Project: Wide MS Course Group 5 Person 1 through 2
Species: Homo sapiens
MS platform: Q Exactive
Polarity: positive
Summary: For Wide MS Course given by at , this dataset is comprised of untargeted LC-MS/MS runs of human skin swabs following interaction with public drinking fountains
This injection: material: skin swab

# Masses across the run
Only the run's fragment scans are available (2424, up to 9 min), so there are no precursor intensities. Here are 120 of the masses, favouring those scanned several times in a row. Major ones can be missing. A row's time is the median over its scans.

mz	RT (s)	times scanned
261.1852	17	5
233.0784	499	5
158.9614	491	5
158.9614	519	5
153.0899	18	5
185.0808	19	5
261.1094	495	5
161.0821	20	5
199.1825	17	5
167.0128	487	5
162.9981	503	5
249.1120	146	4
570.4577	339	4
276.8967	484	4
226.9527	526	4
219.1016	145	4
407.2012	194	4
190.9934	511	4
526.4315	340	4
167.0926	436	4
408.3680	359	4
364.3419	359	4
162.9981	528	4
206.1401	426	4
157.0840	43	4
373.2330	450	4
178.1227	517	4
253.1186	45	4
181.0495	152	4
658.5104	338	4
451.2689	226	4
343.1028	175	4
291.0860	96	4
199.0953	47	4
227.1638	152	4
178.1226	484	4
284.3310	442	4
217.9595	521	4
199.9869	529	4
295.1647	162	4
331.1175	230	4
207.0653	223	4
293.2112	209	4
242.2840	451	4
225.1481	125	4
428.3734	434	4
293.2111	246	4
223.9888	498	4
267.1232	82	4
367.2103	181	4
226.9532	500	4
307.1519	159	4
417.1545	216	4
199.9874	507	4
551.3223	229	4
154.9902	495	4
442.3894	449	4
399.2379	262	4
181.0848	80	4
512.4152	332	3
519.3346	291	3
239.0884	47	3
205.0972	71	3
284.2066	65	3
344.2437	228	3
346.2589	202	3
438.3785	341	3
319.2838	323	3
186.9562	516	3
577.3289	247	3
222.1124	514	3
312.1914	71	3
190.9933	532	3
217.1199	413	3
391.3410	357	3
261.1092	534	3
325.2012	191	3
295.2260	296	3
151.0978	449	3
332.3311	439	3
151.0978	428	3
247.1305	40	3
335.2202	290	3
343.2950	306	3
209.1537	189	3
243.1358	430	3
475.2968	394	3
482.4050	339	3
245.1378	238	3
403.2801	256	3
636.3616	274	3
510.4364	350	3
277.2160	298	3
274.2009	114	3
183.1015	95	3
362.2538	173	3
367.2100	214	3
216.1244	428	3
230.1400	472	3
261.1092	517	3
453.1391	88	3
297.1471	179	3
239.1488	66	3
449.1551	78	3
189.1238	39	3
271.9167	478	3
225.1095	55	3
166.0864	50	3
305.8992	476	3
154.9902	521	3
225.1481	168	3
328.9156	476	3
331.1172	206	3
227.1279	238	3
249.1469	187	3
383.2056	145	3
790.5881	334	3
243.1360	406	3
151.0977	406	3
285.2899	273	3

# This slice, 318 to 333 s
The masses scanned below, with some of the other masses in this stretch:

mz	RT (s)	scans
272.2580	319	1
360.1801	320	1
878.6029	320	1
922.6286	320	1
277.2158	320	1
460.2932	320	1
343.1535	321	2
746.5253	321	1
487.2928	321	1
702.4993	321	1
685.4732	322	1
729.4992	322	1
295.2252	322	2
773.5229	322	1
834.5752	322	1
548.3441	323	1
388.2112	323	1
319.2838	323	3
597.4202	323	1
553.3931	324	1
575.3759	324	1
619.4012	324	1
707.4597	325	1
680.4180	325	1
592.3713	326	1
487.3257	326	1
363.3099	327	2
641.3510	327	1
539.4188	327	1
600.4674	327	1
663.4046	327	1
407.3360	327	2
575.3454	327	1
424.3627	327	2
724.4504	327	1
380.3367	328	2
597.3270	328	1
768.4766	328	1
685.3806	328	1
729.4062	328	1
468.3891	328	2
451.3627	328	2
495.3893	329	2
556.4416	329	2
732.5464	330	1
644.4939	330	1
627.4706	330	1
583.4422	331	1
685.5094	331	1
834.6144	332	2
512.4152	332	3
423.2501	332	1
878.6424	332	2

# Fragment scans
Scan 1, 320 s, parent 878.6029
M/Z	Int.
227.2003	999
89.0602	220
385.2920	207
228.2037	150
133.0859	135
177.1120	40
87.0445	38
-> Likely CCCCCCCCCCCC(=O)OCCOCCOCCOCCOCCOCCOCCOCCOCCOCCOCCOCCOCCOCCOCCO or a close isomer (C42H84O17, [M+NH4]+). (p = 0.75). Likely class: Fatty Acyls.
Fragment ions:
  m/z 89.0602 C4H9O2+
  m/z 133.0859 C6H13O3+
  m/z 227.2003 C14H27O2+

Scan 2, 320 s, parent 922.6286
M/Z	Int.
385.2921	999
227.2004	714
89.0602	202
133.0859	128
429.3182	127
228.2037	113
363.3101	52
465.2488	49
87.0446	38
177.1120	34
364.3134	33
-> Fragments with one fitting formula: 133.0859 C6H13O3+, 89.0602 C4H9O2+. Possible markers: 89.0602 (polyethylene glycol unit). Formula: undetermined. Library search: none.

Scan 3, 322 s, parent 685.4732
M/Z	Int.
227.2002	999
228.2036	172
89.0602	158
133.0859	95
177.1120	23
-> Likely CCCCCCCCCCCC(=O)OCCOCCOCCOCCOCCOCCOCCOCCOCCOCCOCCO or a close isomer (C34H68O13, [M+H]+). (p = 0.74). Likely class: Fatty Acyls.
Fragment ions:
  m/z 89.0602 C4H9O2+
  m/z 133.0859 C6H13O3+
  m/z 227.2002 C14H27O2+

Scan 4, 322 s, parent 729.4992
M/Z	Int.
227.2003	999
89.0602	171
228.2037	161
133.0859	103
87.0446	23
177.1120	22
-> Likely CCCCCCCCCCCC(=O)OCCOCCOCCOCCOCCOCCOCCOCCOCCOCCOCCOCCO or a close isomer (C36H72O14, [M+H]+). (p = 0.74). Likely class: Fatty Acyls.
Fragment ions:
  m/z 89.0602 C4H9O2+
  m/z 133.0859 C6H13O3+
  m/z 227.2003 C14H27O2+

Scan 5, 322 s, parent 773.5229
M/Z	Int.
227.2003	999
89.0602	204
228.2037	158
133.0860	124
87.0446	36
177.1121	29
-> Likely CCCCCCCCCCCC(=O)OCCOCCOCCOCCOCCOCCOCCOCCOCCOCCOCCOCCOCCO or a close isomer (C38H76O15, [M+H]+). (p = 0.73). Likely class: Fatty Acyls.
Fragment ions:
  m/z 89.0602 C4H9O2+
  m/z 133.0860 C6H13O3+
  m/z 227.2003 C14H27O2+

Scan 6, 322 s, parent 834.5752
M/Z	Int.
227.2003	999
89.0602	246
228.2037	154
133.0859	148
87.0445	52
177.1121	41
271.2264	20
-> Likely CCCCCCCCCCCC(=O)OCCOCCOCCOCCOCCOCCOCCOCCOCCOCCOCCOCCOCCOCCO or a close isomer (C40H80O16, [M+NH4]+). (p = 0.75). Likely class: Fatty Acyls.
Fragment ions:
  m/z 87.0445 C4H7O2+
  m/z 89.0602 C4H9O2+
  m/z 133.0859 C6H13O3+
  m/z 177.1121 C8H17O4+
  m/z 227.2003 C14H27O2+

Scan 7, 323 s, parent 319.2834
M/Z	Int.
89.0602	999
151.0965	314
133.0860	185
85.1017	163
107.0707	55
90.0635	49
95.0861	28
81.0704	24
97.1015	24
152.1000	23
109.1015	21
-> [M+H]+ of C18H38O4. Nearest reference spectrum Triethylene Glycol Monododecyl Ether, CCCCCCCCCCCCOCCOCCOCCO; the fit is partial, so an isomer is as likely. Chain, branch and double-bond positions are not determined.
Fragment ions:
  m/z 85.1017 C6H13+
  m/z 97.1015 C7H13+
  m/z 107.0707 C4H11O3+
  m/z 151.0965 C6H15O4+

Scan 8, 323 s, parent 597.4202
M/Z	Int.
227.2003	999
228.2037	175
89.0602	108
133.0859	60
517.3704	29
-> Likely CCCCCCCCCCCC(=O)OCCOCCOCCOCCOCCOCCOCCOCCOCCO or a close isomer (C30H60O11, [M+H]+). (p = 0.70). Likely class: Fatty Acyls.
Fragment ions:
  m/z 89.0602 C4H9O2+
  m/z 133.0859 C6H13O3+
  m/z 227.2003 C14H27O2+

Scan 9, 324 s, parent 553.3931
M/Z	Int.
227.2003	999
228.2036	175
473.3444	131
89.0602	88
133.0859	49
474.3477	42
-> C28H57O10+; most likely C28H56O10 as [M+H]+. No structure assigned. (p = 0.98).
Ranked candidates for C28H56O10 [M+H]+:
  CCCCCCCCCCCC(=O)OCCOCCOCCOCCOCCOCCOCCOCCO: 0.46
  none of these: 0.54
Fragment ions:
  m/z 89.0602 C4H9O2+
  m/z 133.0859 C6H13O3+
  m/z 227.2003 C14H27O2+

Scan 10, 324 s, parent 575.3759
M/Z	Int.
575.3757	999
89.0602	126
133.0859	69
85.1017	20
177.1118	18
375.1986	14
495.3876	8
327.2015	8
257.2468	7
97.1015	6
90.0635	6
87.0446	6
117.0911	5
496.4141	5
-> Elutes with scan 9, and the two masses fit one molecule, C28H56O10, as [M+H]+ there and [M+Na]+ here. The ion is then C28H56NaO10+.
Fragment ions:
  m/z 85.1017 C6H13+
  m/z 87.0446 C4H7O2+
  m/z 89.0602 C4H9O2+
  m/z 97.1015 C7H13+
  m/z 117.0911 C6H13O2+
  m/z 133.0859 C6H13O3+
  m/z 177.1118 C8H17O4+
  m/z 257.2468 C16H33O2+
  m/z 327.2015 C14H31O8+
  m/z 375.1986 C16H32NaO8+
  m/z 495.3876 C26H55O8+ (C2HNaO2 lost)
  m/z 575.3757 C28H56NaO10+ precursor

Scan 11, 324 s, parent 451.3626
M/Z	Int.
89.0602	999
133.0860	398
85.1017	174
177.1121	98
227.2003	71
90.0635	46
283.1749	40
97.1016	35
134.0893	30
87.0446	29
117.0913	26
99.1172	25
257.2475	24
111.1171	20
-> Ion formula C24H51O7+; adduct and structure open. (p = 1.00). Likely class: Organooxygen compounds.
Fragment ions:
  m/z 85.1017 C6H13+
  m/z 227.2003 C14H27O2+

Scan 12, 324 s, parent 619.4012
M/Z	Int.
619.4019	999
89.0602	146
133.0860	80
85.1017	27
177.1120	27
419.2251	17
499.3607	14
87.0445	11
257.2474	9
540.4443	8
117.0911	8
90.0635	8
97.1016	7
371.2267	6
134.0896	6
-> Elutes with scan 8, and the two masses fit one molecule, C30H60O11, as [M+H]+ there and [M+Na]+ here. [M+Na]+ of C30H60O11; a weak lead is CCCCCCCCCCCC(=O)OCCOCCOCCOCCOCCOCCOCCOCCOCCO or something close to it. (p = 0.64). Likely class: Fatty Acyls. This ion alone may not settle the call.
Fragment ions:
  m/z 85.1017 C6H13+
  m/z 87.0445 C4H7O2+
  m/z 89.0602 C4H9O2+
  m/z 97.1016 C7H13+
  m/z 117.0911 C6H13O2+
  m/z 133.0860 C6H13O3+
  m/z 177.1120 C8H17O4+
  m/z 257.2474 C16H33O2+
  m/z 371.2267 C16H35O9+
  m/z 419.2251 C18H36NaO9+
  m/z 499.3607 C26H52NaO7+
  m/z 619.4019 C30H60NaO11+ precursor

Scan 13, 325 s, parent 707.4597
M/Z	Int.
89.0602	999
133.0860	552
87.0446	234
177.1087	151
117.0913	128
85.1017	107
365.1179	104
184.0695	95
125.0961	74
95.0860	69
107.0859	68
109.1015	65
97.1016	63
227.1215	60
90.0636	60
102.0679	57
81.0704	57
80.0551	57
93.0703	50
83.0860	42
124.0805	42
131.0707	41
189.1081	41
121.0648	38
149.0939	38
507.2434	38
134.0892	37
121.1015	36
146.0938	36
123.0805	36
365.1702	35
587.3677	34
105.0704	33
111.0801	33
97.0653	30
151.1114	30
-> Fragments with one fitting formula: 133.0860 C6H13O3+, 125.0961 C8H13O+, 117.0913 C6H13O2+, 109.1015 C8H13+, 107.0859 C8H11+, 97.1016 C7H13+, 95.0860 C7H11+, 93.0703 C7H9+, 89.0602 C4H9O2+, 87.0446 C4H7O2+, 85.1017 C6H13+, 81.0704 C6H9+. Possible markers: 133.0860 (polyethylene glycol unit), 89.0602 (polyethylene glycol unit). Formula: undetermined. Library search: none.

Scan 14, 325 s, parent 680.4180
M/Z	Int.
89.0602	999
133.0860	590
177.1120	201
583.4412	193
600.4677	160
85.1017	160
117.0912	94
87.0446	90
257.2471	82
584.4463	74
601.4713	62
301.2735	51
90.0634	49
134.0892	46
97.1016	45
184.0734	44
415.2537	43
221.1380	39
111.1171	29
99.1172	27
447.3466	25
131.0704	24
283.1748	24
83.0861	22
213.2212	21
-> Fragments with one fitting formula: 133.0860 C6H13O3+, 117.0912 C6H13O2+, 89.0602 C4H9O2+, 87.0446 C4H7O2+, 85.1017 C6H13+. Possible markers: 133.0860 (polyethylene glycol unit), 89.0602 (polyethylene glycol unit). Candidate ion formulas, none certain: C37H62NO8S+ 0.10. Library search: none.

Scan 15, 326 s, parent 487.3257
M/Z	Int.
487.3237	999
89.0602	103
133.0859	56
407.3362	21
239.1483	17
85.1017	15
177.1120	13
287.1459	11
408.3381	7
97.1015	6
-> Candidate ion formulas, none certain: C26H47O8+ 0.78. Top candidate: [M+H]+ of C26H46O8. If C26H47O8+: peaks explained: 239.1483 C10H23O6+, 177.1120 C8H17O4+, 133.0859 C6H13O3+, 97.1015 C7H13+, 89.0602 C4H9O2+, 85.1017 C6H13+. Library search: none.

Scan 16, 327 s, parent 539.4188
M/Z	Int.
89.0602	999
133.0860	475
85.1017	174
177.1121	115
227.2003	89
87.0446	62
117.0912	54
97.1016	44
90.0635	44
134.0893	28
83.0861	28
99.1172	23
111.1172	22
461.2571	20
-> Ion formula C28H59O9+; adduct and structure open. (p = 0.95). Likely class: Organooxygen compounds.
Fragment ions:
  m/z 85.1017 C6H13+
  m/z 87.0446 C4H7O2+
  m/z 89.0602 C4H9O2+
  m/z 97.1016 C7H13+
  m/z 117.0912 C6H13O2+
  m/z 133.0860 C6H13O3+
  m/z 177.1121 C8H17O4+
  m/z 227.2003 C14H27O2+

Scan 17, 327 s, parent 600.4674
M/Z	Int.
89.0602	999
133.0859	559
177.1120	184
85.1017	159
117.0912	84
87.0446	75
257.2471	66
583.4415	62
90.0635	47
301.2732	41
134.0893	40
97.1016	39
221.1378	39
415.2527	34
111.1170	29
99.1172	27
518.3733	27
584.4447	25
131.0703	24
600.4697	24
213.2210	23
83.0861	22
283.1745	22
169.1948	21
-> Ion formula C30H66NO10+; adduct and structure open. (p = 1.00). Likely class: Organooxygen compounds.
Fragment ions:
  m/z 85.1017 C6H13+
  m/z 87.0446 C4H7O2+
  m/z 89.0602 C4H9O2+
  m/z 117.0912 C6H13O2+
  m/z 133.0859 C6H13O3+
  m/z 177.1120 C8H17O4+
  m/z 257.2471 C16H33O2+
  m/z 301.2732 C18H37O3+
  m/z 583.4415 C30H63O10+ (NH3 lost)
  m/z 600.4697 C30H66NO10+ precursor

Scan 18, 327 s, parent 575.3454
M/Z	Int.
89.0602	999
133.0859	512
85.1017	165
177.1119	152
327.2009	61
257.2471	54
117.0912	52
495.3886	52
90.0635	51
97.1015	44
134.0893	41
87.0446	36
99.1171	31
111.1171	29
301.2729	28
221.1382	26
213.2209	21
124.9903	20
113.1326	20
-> [M+H]+ of C26H54O11S; a weak lead is CCCCCCCCCCCCOCCOCCOCCOCCOCCOCCOCCOS(=O)(=O)O or something close to it. (p = 0.60). Likely class: Organic sulfuric acids and derivatives.
Fragment ions:
  m/z 85.1017 C6H13+
  m/z 89.0602 C4H9O2+
  m/z 97.1015 C7H13+
  m/z 117.0912 C6H13O2+
  m/z 133.0859 C6H13O3+
  m/z 177.1119 C8H17O4+
  m/z 257.2471 C16H33O2+
  m/z 327.2009 C14H31O8+
  m/z 495.3886 C26H55O8+ (SO3 lost)

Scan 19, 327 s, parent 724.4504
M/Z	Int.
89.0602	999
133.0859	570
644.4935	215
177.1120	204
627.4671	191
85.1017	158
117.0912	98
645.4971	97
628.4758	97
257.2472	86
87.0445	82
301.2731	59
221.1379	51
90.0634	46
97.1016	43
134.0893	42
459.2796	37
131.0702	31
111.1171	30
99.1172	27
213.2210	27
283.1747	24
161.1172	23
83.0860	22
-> [M+NH4]+ of C32H66O14S; a weak lead is CCCCCCCCCCCCOCCOCCOCCOCCOCCOCCOCCOCCOCCOCCOS(=O)(=O)O or something close to it. (p = 0.65). Likely class: Organic sulfuric acids and derivatives.
Fragment ions:
  m/z 85.1017 C6H13+
  m/z 87.0445 C4H7O2+
  m/z 89.0602 C4H9O2+
  m/z 97.1016 C7H13+
  m/z 117.0912 C6H13O2+
  m/z 133.0859 C6H13O3+
  m/z 177.1120 C8H17O4+
  m/z 221.1379 C10H21O5+
  m/z 257.2472 C16H33O2+
  m/z 301.2731 C18H37O3+
  m/z 627.4671 C32H67O11+ (H3NO3S lost)

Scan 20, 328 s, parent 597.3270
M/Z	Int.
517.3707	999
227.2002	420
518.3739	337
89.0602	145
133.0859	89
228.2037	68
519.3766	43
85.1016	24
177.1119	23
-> Appears at about the same time as scan 18, and together they fit one molecule, C26H54O11S, as [M+H]+ there and [M+Na]+ here. [M+Na]+ of C26H54O11S; a weak lead is CCCCCCCCCCCCOCCOCCOCCOCCOCCOCCOCCOS(=O)(=O)O or something close to it. (p = 0.55). Likely class: Organic sulfuric acids and derivatives. This ion alone may not settle the call.
Fragment ions:
  m/z 89.0602 C4H9O2+
  m/z 133.0859 C6H13O3+
  m/z 227.2002 C14H27O2+
  m/z 517.3707 C26H54NaO8+ (SO3 lost)

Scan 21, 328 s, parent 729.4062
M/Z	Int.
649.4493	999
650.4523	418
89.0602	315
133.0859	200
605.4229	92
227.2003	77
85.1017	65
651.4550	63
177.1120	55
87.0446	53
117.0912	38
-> Elutes with scan 19, and the two masses fit one molecule, C32H66O14S, as [M+NH4]+ there and [M+Na]+ here. [M+Na]+ of C32H66O14S; a weak lead is CCCCCCCCCCCCOCCOCCOCCOCCOCCOCCOCCOCCOCCOCCOS(=O)(=O)O or something close to it. (p = 0.69).
Fragment ions:
  m/z 85.1017 C6H13+
  m/z 87.0446 C4H7O2+
  m/z 89.0602 C4H9O2+
  m/z 133.0859 C6H13O3+
  m/z 177.1120 C8H17O4+
  m/z 227.2003 C14H27O2+
  m/z 605.4229 C30H62NaO10+
  m/z 649.4493 C32H66NaO11+ (SO3 lost)

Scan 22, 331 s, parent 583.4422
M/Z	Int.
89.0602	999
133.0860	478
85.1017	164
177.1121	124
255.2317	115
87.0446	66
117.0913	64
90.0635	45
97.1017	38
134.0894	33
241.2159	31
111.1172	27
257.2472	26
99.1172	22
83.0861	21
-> Likely Polidocanol, CCCCCCCCCCCCOCCOCCOCCOCCOCCOCCOCCOCCOCCO or a close isomer (C30H62O10, [M+H]+). (p = 0.83). Likely class: Organooxygen compounds.
Fragment ions:
  m/z 85.1017 C6H13+
  m/z 87.0446 C4H7O2+
  m/z 89.0602 C4H9O2+
  m/z 117.0913 C6H13O2+
  m/z 133.0860 C6H13O3+
  m/z 177.1121 C8H17O4+
  m/z 255.2317 C16H31O2+

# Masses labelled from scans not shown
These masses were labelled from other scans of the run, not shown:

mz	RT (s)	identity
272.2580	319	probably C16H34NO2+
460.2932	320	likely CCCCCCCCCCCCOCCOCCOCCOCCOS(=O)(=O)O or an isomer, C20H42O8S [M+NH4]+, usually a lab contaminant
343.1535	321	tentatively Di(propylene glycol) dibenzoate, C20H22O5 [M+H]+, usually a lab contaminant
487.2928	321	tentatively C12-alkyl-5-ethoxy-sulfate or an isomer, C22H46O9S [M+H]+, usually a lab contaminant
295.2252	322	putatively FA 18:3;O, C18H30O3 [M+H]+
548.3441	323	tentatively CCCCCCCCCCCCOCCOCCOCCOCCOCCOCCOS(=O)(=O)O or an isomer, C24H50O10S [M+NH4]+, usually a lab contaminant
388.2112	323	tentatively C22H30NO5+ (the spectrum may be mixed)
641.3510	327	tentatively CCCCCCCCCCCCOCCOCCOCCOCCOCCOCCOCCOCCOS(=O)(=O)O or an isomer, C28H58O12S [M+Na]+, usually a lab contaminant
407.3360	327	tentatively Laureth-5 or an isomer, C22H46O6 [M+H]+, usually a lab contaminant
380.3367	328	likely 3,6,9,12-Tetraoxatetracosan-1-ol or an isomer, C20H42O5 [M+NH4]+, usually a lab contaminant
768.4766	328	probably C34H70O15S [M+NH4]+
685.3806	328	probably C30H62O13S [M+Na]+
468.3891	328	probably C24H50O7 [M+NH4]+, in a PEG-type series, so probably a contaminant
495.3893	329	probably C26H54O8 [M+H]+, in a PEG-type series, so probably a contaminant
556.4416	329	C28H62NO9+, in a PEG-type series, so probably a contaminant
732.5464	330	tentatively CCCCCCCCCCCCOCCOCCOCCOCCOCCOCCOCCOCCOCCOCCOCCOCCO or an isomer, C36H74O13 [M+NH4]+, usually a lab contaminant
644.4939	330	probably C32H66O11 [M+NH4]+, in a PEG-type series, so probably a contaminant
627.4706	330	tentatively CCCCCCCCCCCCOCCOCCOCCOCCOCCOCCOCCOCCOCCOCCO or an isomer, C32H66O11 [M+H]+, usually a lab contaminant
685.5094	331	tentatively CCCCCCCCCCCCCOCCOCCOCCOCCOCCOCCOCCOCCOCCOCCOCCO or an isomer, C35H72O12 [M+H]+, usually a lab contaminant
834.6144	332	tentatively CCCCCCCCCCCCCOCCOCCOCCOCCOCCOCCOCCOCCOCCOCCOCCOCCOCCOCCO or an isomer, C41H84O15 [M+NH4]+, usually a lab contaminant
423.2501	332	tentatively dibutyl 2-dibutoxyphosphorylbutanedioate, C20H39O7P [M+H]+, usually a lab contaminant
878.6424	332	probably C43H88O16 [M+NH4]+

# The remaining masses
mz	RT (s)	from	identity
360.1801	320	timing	probably [M+NH4]+ of the molecule that gives 343.1535 (tentatively Di(propylene glycol) dibenzoate), usually a lab contaminant
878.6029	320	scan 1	likely CCCCCCCCCCCC(=O)OCCOCCOCCOCCOCCOCCOCCOCCOCCOCCOCCOCCOCCOCCOCCO or an isomer, C42H84O17 [M+NH4]+, usually a lab contaminant
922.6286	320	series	probably a PEG-type polymer or detergent, one of a series with steps of C2H4O
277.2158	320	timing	probably [M+H-H2O]+ of the molecule that gives 295.2252 (putatively FA 18:3;O)
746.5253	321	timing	probably [M+NH4]+ of the molecule that gives 729.4992 (C36H72O14), usually a lab contaminant
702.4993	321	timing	probably [M+NH4]+ of the molecule that gives 685.4732 (C34H68O13), usually a lab contaminant
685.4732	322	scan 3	likely CCCCCCCCCCCC(=O)OCCOCCOCCOCCOCCOCCOCCOCCOCCOCCOCCO or an isomer, C34H68O13 [M+H]+, usually a lab contaminant
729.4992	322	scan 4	likely CCCCCCCCCCCC(=O)OCCOCCOCCOCCOCCOCCOCCOCCOCCOCCOCCOCCO or an isomer, C36H72O14 [M+H]+, usually a lab contaminant
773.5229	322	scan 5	likely CCCCCCCCCCCC(=O)OCCOCCOCCOCCOCCOCCOCCOCCOCCOCCOCCOCCOCCO or an isomer, C38H76O15 [M+H]+, usually a lab contaminant
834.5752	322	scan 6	likely CCCCCCCCCCCC(=O)OCCOCCOCCOCCOCCOCCOCCOCCOCCOCCOCCOCCOCCOCCO or an isomer, C40H80O16 [M+NH4]+, usually a lab contaminant
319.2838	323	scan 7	tentatively Triethylene Glycol Monododecyl Ether or an isomer, C18H38O4 [M+H]+, usually a lab contaminant
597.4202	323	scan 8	likely CCCCCCCCCCCC(=O)OCCOCCOCCOCCOCCOCCOCCOCCOCCO or an isomer, C30H60O11 [M+H]+, usually a lab contaminant
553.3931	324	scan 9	probably C28H56O10 [M+H]+
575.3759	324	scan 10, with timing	probably [M+Na]+ of the molecule that gives 553.3931 (C28H56O10)
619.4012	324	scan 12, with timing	probably [M+Na]+ of the molecule that gives 597.4202 (likely CCCCCCCCCCCC(=O)OCCOCCOCCOCCOCCOCCOCCOCCOCCO or an isomer), usually a lab contaminant
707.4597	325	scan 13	unknown
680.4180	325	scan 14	unknown
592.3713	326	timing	probably [M+NH4]+ of the molecule that gives 575.3454 (tentatively CCCCCCCCCCCCOCCOCCOCCOCCOCCOCCOCCOS(=O)(=O)O or an isomer), usually a lab contaminant
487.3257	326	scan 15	unknown
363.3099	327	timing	probably [M+H]+ of the molecule that gives 380.3367 (likely 3,6,9,12-Tetraoxatetracosan-1-ol or an isomer), usually a lab contaminant
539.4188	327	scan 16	C28H59O9+
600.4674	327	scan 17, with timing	probably [M+NH4]+ of the molecule that gives 583.4422 (likely Polidocanol or an isomer), usually a lab contaminant
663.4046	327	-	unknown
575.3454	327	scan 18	tentatively CCCCCCCCCCCCOCCOCCOCCOCCOCCOCCOCCOS(=O)(=O)O or an isomer, C26H54O11S [M+H]+, usually a lab contaminant
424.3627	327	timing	probably [M+NH4]+ of the molecule that gives 407.3360 (tentatively Laureth-5 or an isomer), usually a lab contaminant
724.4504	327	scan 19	tentatively CCCCCCCCCCCCOCCOCCOCCOCCOCCOCCOCCOCCOCCOCCOS(=O)(=O)O or an isomer, C32H66O14S [M+NH4]+, usually a lab contaminant
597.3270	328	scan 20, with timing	probably [M+Na]+ of the molecule that gives 575.3454 (tentatively CCCCCCCCCCCCOCCOCCOCCOCCOCCOCCOCCOS(=O)(=O)O or an isomer), usually a lab contaminant
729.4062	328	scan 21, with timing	probably [M+Na]+ of the molecule that gives 724.4504 (C32H66O14S), usually a lab contaminant
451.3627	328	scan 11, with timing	probably [M+H]+ of the molecule that gives 468.3891 (C24H50O7), in a PEG-type series, so probably a contaminant
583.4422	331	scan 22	likely Polidocanol or an isomer, C30H62O10 [M+H]+, usually a lab contaminant
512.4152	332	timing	probably [M+NH4]+ of the molecule that gives 495.3893 (C26H54O8), in a PEG-type series, so probably a contaminant

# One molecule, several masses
- At 321 s, 2 masses probably come from one molecule, tentatively Di(propylene glycol) dibenzoate (C20H22O5), usually a lab contaminant: 343.1535 [M+H]+ and 360.1801 [M+NH4]+.
- At 322 s, 2 masses probably come from one molecule, likely CCCCCCCCCCCC(=O)OCCOCCOCCOCCOCCOCCOCCOCCOCCOCCOCCO or an isomer (C34H68O13), usually a lab contaminant: 685.4732 [M+H]+ and 702.4993 [M+NH4]+.
- At 322 s, 2 masses probably come from one molecule, likely CCCCCCCCCCCC(=O)OCCOCCOCCOCCOCCOCCOCCOCCOCCOCCOCCOCCO or an isomer (C36H72O14), usually a lab contaminant: 729.4992 [M+H]+ and 746.5253 [M+NH4]+.
- At 322 s, 2 masses probably come from one molecule, putatively FA 18:3;O (C18H30O3): 295.2252 [M+H]+ and 277.2158 [M+H-H2O]+.
- At 323 s, 2 masses probably come from one molecule, likely CCCCCCCCCCCC(=O)OCCOCCOCCOCCOCCOCCOCCOCCOCCO or an isomer (C30H60O11), usually a lab contaminant: 597.4202 [M+H]+ and 619.4012 [M+Na]+.
- At 324 s, 2 masses probably come from one molecule, C28H56O10: 553.3931 [M+H]+ and 575.3759 [M+Na]+.
- At 327 s, 2 masses probably come from one molecule, tentatively Laureth-5 or an isomer (C22H46O6), usually a lab contaminant: 407.3360 [M+H]+ and 424.3627 [M+NH4]+.
- At 327 s, 3 masses probably come from one molecule, tentatively CCCCCCCCCCCCOCCOCCOCCOCCOCCOCCOCCOS(=O)(=O)O or an isomer (C26H54O11S), usually a lab contaminant: 575.3454 [M+H]+, 597.3270 [M+Na]+ and 592.3713 [M+NH4]+.
- At 327 s, 2 masses probably come from one molecule, tentatively CCCCCCCCCCCCOCCOCCOCCOCCOCCOCCOCCOCCOCCOCCOS(=O)(=O)O or an isomer (C32H66O14S), usually a lab contaminant: 724.4504 [M+NH4]+ and 729.4062 [M+Na]+.
- At 328 s, 2 masses probably come from one molecule, likely 3,6,9,12-Tetraoxatetracosan-1-ol or an isomer (C20H42O5), usually a lab contaminant: 380.3367 [M+NH4]+ and 363.3099 [M+H]+.
- At 328 s, 2 masses probably come from one molecule, C24H50O7, in a PEG-type series, so probably a contaminant: 468.3891 [M+NH4]+ and 451.3627 [M+H]+.
- At 329 s, 2 masses probably come from one molecule, C26H54O8, in a PEG-type series, so probably a contaminant: 495.3893 [M+H]+ and 512.4152 [M+NH4]+.
- At 331 s, 2 masses probably come from one molecule, likely Polidocanol or an isomer (C30H62O10), usually a lab contaminant: 583.4422 [M+H]+ and 600.4674 [M+NH4]+.